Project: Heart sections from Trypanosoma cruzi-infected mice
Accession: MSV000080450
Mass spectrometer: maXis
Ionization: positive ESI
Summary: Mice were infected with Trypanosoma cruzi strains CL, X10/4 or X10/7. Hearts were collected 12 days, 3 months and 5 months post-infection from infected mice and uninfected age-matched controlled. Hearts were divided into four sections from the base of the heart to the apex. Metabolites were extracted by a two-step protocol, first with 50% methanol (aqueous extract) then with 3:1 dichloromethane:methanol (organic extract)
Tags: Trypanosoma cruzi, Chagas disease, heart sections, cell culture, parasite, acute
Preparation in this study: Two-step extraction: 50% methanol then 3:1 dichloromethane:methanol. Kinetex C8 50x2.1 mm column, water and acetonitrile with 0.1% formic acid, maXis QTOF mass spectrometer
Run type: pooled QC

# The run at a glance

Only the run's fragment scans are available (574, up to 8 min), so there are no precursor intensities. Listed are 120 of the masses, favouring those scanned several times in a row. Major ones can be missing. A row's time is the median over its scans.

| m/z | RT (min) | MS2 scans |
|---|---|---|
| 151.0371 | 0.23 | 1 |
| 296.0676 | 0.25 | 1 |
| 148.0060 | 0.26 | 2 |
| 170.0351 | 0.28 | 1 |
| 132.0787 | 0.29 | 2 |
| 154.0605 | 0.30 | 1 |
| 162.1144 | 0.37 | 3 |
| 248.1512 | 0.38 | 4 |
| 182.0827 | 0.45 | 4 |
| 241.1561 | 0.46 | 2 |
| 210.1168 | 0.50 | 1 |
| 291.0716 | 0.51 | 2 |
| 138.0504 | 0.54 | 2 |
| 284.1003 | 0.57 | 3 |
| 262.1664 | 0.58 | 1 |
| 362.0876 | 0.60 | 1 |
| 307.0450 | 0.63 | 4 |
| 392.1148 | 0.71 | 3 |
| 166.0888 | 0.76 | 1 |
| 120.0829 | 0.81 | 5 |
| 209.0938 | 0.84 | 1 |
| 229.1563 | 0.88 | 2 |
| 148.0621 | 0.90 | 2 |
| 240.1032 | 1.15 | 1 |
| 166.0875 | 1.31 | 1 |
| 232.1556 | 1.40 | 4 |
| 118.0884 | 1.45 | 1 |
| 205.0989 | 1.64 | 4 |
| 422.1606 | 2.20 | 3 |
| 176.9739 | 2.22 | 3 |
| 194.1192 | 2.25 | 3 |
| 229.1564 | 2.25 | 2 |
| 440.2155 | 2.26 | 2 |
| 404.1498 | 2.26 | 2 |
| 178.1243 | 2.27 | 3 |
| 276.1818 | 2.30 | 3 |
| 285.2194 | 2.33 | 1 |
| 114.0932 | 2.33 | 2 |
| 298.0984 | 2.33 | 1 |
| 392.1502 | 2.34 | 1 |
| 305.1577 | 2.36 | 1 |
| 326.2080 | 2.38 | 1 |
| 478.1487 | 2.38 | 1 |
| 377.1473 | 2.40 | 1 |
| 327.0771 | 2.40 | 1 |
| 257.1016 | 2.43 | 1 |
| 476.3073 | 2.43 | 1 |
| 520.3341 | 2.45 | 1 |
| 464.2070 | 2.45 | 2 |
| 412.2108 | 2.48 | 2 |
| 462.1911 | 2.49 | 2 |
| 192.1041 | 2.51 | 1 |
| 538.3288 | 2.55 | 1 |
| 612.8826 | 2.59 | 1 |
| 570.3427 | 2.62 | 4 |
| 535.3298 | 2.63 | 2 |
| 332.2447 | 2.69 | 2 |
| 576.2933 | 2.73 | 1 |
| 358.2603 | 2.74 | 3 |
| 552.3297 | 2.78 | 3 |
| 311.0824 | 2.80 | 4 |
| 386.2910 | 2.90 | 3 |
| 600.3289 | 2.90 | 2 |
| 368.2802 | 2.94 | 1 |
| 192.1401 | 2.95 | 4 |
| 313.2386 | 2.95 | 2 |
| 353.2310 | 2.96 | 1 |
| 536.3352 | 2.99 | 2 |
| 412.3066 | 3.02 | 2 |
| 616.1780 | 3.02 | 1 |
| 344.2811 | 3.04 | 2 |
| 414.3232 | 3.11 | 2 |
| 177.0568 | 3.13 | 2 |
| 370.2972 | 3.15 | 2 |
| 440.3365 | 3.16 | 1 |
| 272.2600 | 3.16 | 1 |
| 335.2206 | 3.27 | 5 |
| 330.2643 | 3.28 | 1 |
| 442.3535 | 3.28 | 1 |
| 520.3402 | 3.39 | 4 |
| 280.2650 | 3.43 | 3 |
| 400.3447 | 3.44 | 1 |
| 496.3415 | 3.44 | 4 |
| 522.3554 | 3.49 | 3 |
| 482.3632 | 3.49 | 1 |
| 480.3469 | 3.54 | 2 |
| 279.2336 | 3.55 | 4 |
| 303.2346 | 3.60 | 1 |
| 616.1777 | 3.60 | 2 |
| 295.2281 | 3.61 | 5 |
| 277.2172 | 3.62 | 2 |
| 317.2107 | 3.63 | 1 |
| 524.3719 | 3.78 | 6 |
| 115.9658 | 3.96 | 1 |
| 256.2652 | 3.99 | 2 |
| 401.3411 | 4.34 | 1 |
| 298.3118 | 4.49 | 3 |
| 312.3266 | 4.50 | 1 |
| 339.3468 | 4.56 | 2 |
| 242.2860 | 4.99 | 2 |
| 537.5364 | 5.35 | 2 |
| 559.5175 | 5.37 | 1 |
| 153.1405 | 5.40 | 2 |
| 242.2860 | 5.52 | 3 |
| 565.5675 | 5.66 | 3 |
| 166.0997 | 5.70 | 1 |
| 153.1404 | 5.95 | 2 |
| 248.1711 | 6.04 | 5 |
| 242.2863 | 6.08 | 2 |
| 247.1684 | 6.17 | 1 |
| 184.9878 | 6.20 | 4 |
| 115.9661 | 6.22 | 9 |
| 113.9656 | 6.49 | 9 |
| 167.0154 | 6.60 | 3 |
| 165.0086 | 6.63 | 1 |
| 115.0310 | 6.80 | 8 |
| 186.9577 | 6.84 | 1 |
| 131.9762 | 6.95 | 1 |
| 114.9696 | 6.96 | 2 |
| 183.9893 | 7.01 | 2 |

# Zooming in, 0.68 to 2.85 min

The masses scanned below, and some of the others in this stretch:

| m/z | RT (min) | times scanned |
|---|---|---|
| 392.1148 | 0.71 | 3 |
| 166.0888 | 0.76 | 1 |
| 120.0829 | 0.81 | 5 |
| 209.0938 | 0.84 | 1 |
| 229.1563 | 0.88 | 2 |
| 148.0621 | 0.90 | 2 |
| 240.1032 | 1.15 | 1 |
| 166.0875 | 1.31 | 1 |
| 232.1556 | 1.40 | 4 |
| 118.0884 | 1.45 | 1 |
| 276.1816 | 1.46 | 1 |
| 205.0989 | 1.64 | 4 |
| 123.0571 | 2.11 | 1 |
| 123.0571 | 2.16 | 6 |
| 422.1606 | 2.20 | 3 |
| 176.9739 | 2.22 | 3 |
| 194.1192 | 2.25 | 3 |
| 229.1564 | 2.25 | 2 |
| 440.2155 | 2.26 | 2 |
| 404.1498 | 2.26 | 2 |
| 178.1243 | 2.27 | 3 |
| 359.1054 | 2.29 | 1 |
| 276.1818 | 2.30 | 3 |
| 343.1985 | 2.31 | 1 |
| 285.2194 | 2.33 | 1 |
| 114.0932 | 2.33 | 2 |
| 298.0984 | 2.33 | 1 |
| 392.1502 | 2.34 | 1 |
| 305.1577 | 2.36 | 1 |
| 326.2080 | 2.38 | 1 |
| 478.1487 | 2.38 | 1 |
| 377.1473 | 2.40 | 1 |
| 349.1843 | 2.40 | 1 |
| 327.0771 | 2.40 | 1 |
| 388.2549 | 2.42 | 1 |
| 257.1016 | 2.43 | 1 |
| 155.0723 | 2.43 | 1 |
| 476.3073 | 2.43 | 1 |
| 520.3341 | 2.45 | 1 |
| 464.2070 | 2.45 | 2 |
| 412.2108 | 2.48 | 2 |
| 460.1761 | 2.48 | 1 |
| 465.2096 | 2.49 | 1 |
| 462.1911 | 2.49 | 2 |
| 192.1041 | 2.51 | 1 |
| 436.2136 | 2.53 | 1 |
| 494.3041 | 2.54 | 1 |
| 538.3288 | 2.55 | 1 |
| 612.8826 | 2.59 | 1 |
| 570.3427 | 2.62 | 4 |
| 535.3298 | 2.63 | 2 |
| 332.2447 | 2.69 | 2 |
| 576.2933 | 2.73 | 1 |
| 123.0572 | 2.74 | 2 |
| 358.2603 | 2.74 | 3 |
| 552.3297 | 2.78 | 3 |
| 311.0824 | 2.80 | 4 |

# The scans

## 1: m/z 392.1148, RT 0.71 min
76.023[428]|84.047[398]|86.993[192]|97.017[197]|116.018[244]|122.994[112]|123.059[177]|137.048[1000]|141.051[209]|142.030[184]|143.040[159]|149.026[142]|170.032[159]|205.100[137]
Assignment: Unknown.

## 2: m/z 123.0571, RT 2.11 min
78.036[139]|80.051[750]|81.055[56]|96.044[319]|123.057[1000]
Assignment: Mass differences fit HNCO to 80.051, CH3NO to 78.036.

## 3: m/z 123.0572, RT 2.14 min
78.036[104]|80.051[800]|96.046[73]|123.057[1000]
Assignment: Mass differences fit HNCO to 80.051, CH3NO to 78.036. Small ions: 96.046 C5H6NO+.

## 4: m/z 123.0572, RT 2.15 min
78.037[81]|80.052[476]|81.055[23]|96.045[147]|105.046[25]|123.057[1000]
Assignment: Mass differences fit HCN to 96.045, HNCO to 80.052, CH3NO to 78.037.

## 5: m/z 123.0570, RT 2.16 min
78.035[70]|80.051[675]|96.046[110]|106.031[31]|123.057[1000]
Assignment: Mass differences fit HCN to 96.046, HNCO to 80.051, CH3NO to 78.035. Small ions: 80.051 C5H6N+.

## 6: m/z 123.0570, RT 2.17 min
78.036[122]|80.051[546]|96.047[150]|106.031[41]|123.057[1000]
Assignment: Mass differences fit HCN to 96.047, HNCO to 80.051, CH3NO to 78.036. Small ions: 80.051 C5H6N+.

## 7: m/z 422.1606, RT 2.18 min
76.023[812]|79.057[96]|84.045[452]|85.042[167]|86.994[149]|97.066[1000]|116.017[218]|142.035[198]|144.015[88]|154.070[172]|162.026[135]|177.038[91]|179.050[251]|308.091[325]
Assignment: C16H28N3O8S+; most likely C16H27N3O8S as [M+H]+. No structure assigned. Estimated probability 0.76. Likely class: Carboxylic acids and derivatives.
Assigned peaks:
  76.023: C2H6NS+
  84.045: C4H6NO+
  97.066: C6H9O+
  116.017: C4H6NOS+
  142.035: C2H8NO6+

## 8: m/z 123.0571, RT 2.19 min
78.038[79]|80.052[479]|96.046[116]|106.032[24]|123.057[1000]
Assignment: Mass differences fit HCN to 96.046, HNCO to 80.052.

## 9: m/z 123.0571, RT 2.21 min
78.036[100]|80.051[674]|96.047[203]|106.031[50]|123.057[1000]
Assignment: Mass differences fit HCN to 96.047, HNCO to 80.051, CH3NO to 78.036.

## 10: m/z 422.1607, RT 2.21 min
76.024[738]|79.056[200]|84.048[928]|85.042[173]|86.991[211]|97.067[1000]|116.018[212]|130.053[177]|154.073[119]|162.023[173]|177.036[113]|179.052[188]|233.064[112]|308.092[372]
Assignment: C16H28N3O8S+; most likely C16H27N3O8S as [M+H]+. No structure assigned. Much of the strong signal is not assigned to this ion.

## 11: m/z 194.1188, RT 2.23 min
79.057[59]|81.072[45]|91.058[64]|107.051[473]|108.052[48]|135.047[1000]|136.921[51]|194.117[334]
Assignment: The ion is C11H16NO2+. A better scan would help confirm this. Much of the strong signal is not assigned to this ion.

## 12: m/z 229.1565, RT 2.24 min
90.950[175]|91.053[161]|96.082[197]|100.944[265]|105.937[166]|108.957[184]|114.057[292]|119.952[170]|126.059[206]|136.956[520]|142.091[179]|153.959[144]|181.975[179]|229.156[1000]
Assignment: Ion formula probably C11H21N2O3+. A better scan would help confirm this. Much of the strong signal is not assigned to this ion.

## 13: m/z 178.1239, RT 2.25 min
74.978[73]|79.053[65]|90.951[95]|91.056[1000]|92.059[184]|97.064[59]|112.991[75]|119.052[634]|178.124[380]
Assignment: The ion is C11H16NO+. A better scan would help confirm this. Much of the strong signal is not assigned to this ion.

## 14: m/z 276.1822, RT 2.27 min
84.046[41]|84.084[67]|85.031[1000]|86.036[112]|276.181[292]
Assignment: Ion formula probably C13H26NO5+. Much of the strong signal is not assigned to this ion.

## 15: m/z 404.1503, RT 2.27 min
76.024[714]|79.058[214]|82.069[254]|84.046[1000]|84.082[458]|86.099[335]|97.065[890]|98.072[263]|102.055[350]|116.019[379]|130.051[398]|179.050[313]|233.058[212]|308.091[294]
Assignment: Appears at about the same time as scan 7, and together they fit one molecule, C16H27N3O8S, as [M+H]+ there and [M+H-H2O]+ here. That would make the ion C16H26N3O7S+.
Candidates for C16H25N3O7S [M+H]+, with the chance of each:
  34% NC(CCC(=O)NC(CSC1CCCC(=O)C1)C(=O)NCC(=O)O)C(=O)O
  66% other
Assigned peaks:
  84.046: C4H6NO+
  84.082: C5H10N+
  97.065: C6H9O+
  98.072: C4H8N3+
  102.055: C4H8NO2+
  130.051: C5H8NO3+
  233.058: C8H13N2O4S+

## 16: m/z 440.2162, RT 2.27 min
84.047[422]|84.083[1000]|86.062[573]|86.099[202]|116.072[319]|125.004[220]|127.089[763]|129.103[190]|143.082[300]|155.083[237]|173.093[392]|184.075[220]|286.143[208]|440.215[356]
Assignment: The ion is C19H30N5O7+. A better scan would help confirm this.

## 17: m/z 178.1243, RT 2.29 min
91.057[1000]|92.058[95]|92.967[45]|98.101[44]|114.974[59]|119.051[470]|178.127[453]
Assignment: The ion is C11H16NO+. A better scan would help confirm this. Much of the strong signal is not assigned to this ion.

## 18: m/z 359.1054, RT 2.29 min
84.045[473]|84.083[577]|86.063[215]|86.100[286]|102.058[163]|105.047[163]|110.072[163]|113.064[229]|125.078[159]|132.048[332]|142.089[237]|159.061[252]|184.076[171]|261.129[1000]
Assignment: C11H24N2O7PS+; most likely C11H23N2O7PS as [M+H]+. No structure assigned. Estimated probability 0.89.
Candidates for C11H23N2O7PS [M+H]+, with the chance of each:
  47% Phosphopantetheine, CC(C)(COP(=O)(O)O)C(O)C(=O)NCCC(=O)NCCS
  53% other
Assigned peaks:
  84.045: C4H6NO+
  132.048: C5H10NOS+
  261.129: C11H21N2O3S+

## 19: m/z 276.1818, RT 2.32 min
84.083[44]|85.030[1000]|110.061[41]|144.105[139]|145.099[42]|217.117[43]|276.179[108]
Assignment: Ion formula probably C13H26NO5+. Much of the strong signal is not assigned to this ion.

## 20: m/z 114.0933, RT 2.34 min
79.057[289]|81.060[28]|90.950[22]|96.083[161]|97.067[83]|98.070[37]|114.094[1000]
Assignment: Mass differences fit NH3 to 97.067, H2O to 96.083, H2O + NH3 to 79.057.

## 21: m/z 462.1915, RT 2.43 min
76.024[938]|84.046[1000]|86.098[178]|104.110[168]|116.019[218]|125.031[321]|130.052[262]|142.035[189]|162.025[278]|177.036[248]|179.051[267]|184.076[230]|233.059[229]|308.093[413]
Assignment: Ion formula probably C19H32N3O8S+. Estimated probability 0.76. Likely class: Carboxylic acids and derivatives.
Assigned peaks:
  142.035: C2H8NO6+
  177.036: C10H9OS+
  308.093: C10H18N3O6S+

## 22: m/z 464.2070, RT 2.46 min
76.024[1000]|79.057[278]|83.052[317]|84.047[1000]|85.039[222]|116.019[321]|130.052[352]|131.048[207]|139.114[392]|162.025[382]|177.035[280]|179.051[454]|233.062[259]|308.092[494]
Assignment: C19H34N3O8S+; most likely C19H33N3O8S as [M+H]+. No structure assigned. Much of the strong signal is not assigned to this ion.

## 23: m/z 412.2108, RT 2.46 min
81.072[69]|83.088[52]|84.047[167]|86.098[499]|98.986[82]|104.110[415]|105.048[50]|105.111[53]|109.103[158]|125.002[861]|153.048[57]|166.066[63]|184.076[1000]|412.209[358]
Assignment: A weak lead: LPC 9:1;O, C17H34NO8P, [M+H]+. Estimated probability 0.87.
Assigned peaks:
  86.098: C5H12N+
  166.066: C12H8N+
  184.076: C12H10NO+
  412.209: C17H35NO8P+ precursor

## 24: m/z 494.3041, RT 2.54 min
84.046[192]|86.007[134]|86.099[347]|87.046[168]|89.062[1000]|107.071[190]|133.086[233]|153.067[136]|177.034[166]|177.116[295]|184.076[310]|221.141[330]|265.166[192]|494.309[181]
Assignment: Small ions: 84.046 C4H6NO+. Commonly read as 84.046 (glutamate or glutamine fragment), though other structures fit.

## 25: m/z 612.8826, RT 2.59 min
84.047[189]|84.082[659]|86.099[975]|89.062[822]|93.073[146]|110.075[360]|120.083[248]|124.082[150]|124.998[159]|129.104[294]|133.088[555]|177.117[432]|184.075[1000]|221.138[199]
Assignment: Small ions: 84.082 C5H10N+. Commonly read as 84.082 (lysine or pipecolate immonium), though other structures fit.

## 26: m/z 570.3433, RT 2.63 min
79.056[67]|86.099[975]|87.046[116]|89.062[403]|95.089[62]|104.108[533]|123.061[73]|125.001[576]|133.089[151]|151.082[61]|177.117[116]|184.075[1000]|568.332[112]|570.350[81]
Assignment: Small ions: 104.108 C5H14NO+, 79.056 C6H7+. Commonly read as 104.108 (choline), though other structures fit.

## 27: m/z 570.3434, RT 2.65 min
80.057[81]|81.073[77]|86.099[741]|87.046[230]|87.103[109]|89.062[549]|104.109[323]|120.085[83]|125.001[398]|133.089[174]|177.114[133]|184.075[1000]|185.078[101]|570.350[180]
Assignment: Small ions: 104.109 C5H14NO+, 87.046 C4H7O2+. Commonly read as 104.109 (choline), though other structures fit.

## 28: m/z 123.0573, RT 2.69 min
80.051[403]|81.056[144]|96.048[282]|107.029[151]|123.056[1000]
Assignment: C6H7N2O+; most likely C6H6N2O as [M+H]+. No structure assigned. Estimated probability 0.71.
Candidates for C6H6N2O [M+H]+, with the chance of each:
  16% Nicotinamide, NC(=O)c1cccnc1
  8% Isonicotinamide, NC(=O)c1ccncc1
  76% other
Assigned peaks:
  80.051: C5H6N+
  123.056: C6H7N2O+ precursor

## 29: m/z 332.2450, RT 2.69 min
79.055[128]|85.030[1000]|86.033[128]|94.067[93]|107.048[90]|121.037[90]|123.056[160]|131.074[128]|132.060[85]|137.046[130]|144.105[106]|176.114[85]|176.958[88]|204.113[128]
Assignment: A weak lead: CAR 10:0;O, C17H33NO5, [M+H]+. A better scan would help confirm this. Estimated probability 0.60.
Assigned peaks:
  79.055: C6H7+
  85.030: C4H5O2+
  107.048: C7H7O+
  137.046: C4H9O5+

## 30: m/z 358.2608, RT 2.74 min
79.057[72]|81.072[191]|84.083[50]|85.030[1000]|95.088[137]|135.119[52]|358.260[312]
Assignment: Ion formula probably C19H36NO5+. A better scan would help confirm this. Much of the strong signal is not assigned to this ion.

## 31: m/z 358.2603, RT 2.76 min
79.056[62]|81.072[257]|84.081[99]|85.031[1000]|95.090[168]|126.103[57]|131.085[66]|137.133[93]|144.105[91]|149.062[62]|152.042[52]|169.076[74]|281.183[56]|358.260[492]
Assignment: Ion formula probably C19H36NO5+. A better scan would help confirm this. Much of the strong signal is not assigned to this ion.

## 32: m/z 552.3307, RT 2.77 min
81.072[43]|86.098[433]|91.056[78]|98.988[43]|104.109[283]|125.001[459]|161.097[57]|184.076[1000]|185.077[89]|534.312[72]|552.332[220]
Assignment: A weak lead: PC 18:1;O, C26H50NO9P, [M+H]+. Estimated probability 0.73.
Assigned peaks:
  86.098: C5H12N+
  91.056: C7H7+
  104.109: C5H14NO+
  125.001: C2H6O4P+
  161.097: C11H13O+
  184.076: C12H10NO+
  552.332: C26H51NO9P+ precursor

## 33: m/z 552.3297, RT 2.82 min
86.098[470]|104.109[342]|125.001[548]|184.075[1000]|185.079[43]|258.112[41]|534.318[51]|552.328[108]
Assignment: A weak lead: PC 18:1;O, C26H50NO9P, [M+H]+. Estimated probability 0.74.
Assigned peaks:
  125.001: C2H6O4P+
  534.318: C26H49NO8P+
  552.328: C26H51NO9P+ precursor

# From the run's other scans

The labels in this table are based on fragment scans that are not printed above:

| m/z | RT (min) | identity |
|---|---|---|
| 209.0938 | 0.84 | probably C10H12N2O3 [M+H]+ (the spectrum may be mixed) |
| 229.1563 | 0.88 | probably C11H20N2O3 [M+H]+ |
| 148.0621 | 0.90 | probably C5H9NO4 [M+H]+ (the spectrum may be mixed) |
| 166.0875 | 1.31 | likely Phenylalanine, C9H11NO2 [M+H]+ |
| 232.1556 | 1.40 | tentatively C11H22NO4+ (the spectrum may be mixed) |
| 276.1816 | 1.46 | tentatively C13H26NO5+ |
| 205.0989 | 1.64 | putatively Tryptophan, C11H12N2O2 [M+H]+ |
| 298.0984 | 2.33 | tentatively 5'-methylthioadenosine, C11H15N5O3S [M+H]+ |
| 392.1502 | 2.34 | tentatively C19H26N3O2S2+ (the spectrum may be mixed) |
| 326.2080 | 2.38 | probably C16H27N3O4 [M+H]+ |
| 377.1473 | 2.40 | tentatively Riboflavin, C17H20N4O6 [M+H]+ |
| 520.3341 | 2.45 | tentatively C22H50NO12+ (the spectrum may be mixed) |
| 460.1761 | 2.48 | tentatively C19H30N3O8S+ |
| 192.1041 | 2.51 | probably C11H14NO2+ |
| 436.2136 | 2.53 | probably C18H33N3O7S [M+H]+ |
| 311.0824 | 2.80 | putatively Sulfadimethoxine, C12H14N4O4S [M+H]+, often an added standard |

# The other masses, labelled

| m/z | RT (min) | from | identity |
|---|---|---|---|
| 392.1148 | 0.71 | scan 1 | unlabelled |
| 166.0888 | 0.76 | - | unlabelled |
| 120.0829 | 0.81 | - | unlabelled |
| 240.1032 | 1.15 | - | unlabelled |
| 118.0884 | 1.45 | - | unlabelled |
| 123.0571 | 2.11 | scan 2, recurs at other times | unlabelled (perhaps background, or a peak's tail) |
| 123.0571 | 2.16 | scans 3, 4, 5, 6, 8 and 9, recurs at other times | unlabelled (perhaps background, or a peak's tail) |
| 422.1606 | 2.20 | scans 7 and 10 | probably C16H27N3O8S [M+H]+ |
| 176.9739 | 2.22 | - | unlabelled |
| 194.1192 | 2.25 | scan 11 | probably C11H16NO2+ (the spectrum may be mixed) |
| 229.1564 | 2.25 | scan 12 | tentatively C11H21N2O3+ (the spectrum may be mixed) |
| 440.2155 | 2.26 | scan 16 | probably C19H30N5O7+ |
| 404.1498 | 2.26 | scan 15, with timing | probably [M+H-H2O]+ of the molecule that gives 422.1606 (C16H27N3O8S) |
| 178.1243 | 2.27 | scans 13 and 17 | probably C11H16NO+ (the spectrum may be mixed) |
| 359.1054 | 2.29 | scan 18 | probably C11H23N2O7PS [M+H]+ |
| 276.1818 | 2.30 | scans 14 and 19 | tentatively C13H26NO5+ (the spectrum may be mixed) |
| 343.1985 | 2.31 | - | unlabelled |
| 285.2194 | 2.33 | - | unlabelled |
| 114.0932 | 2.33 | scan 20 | unlabelled |
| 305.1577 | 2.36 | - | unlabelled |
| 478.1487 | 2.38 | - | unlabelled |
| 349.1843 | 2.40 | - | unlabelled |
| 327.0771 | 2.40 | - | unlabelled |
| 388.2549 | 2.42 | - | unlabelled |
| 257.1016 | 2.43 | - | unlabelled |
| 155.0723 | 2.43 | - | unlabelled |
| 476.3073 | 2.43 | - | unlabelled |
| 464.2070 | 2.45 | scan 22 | probably C19H33N3O8S [M+H]+ (the spectrum may be mixed) |
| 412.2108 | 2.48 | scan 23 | tentatively LPC 9:1;O, C17H34NO8P [M+H]+ |
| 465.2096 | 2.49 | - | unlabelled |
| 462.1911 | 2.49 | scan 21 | tentatively C19H32N3O8S+ |
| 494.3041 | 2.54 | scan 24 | unlabelled |
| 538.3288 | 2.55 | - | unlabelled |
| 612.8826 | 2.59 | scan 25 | unlabelled |
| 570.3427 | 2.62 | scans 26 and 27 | unlabelled |
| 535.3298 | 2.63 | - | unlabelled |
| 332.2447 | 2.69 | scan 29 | tentatively CAR 10:0;O, C17H33NO5 [M+H]+ |
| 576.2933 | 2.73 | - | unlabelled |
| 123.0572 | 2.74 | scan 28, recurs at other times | probably C6H6N2O [M+H]+ (perhaps background, or a peak's tail) |
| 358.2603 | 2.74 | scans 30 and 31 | tentatively C19H36NO5+ (the spectrum may be mixed) |
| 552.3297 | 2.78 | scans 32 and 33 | tentatively PC 18:1;O, C26H50NO9P [M+H]+ |

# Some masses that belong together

- At 2.20 min, 2 masses probably come from one molecule, C16H27N3O8S: 422.1606 [M+H]+ and 404.1498 [M+H-H2O]+.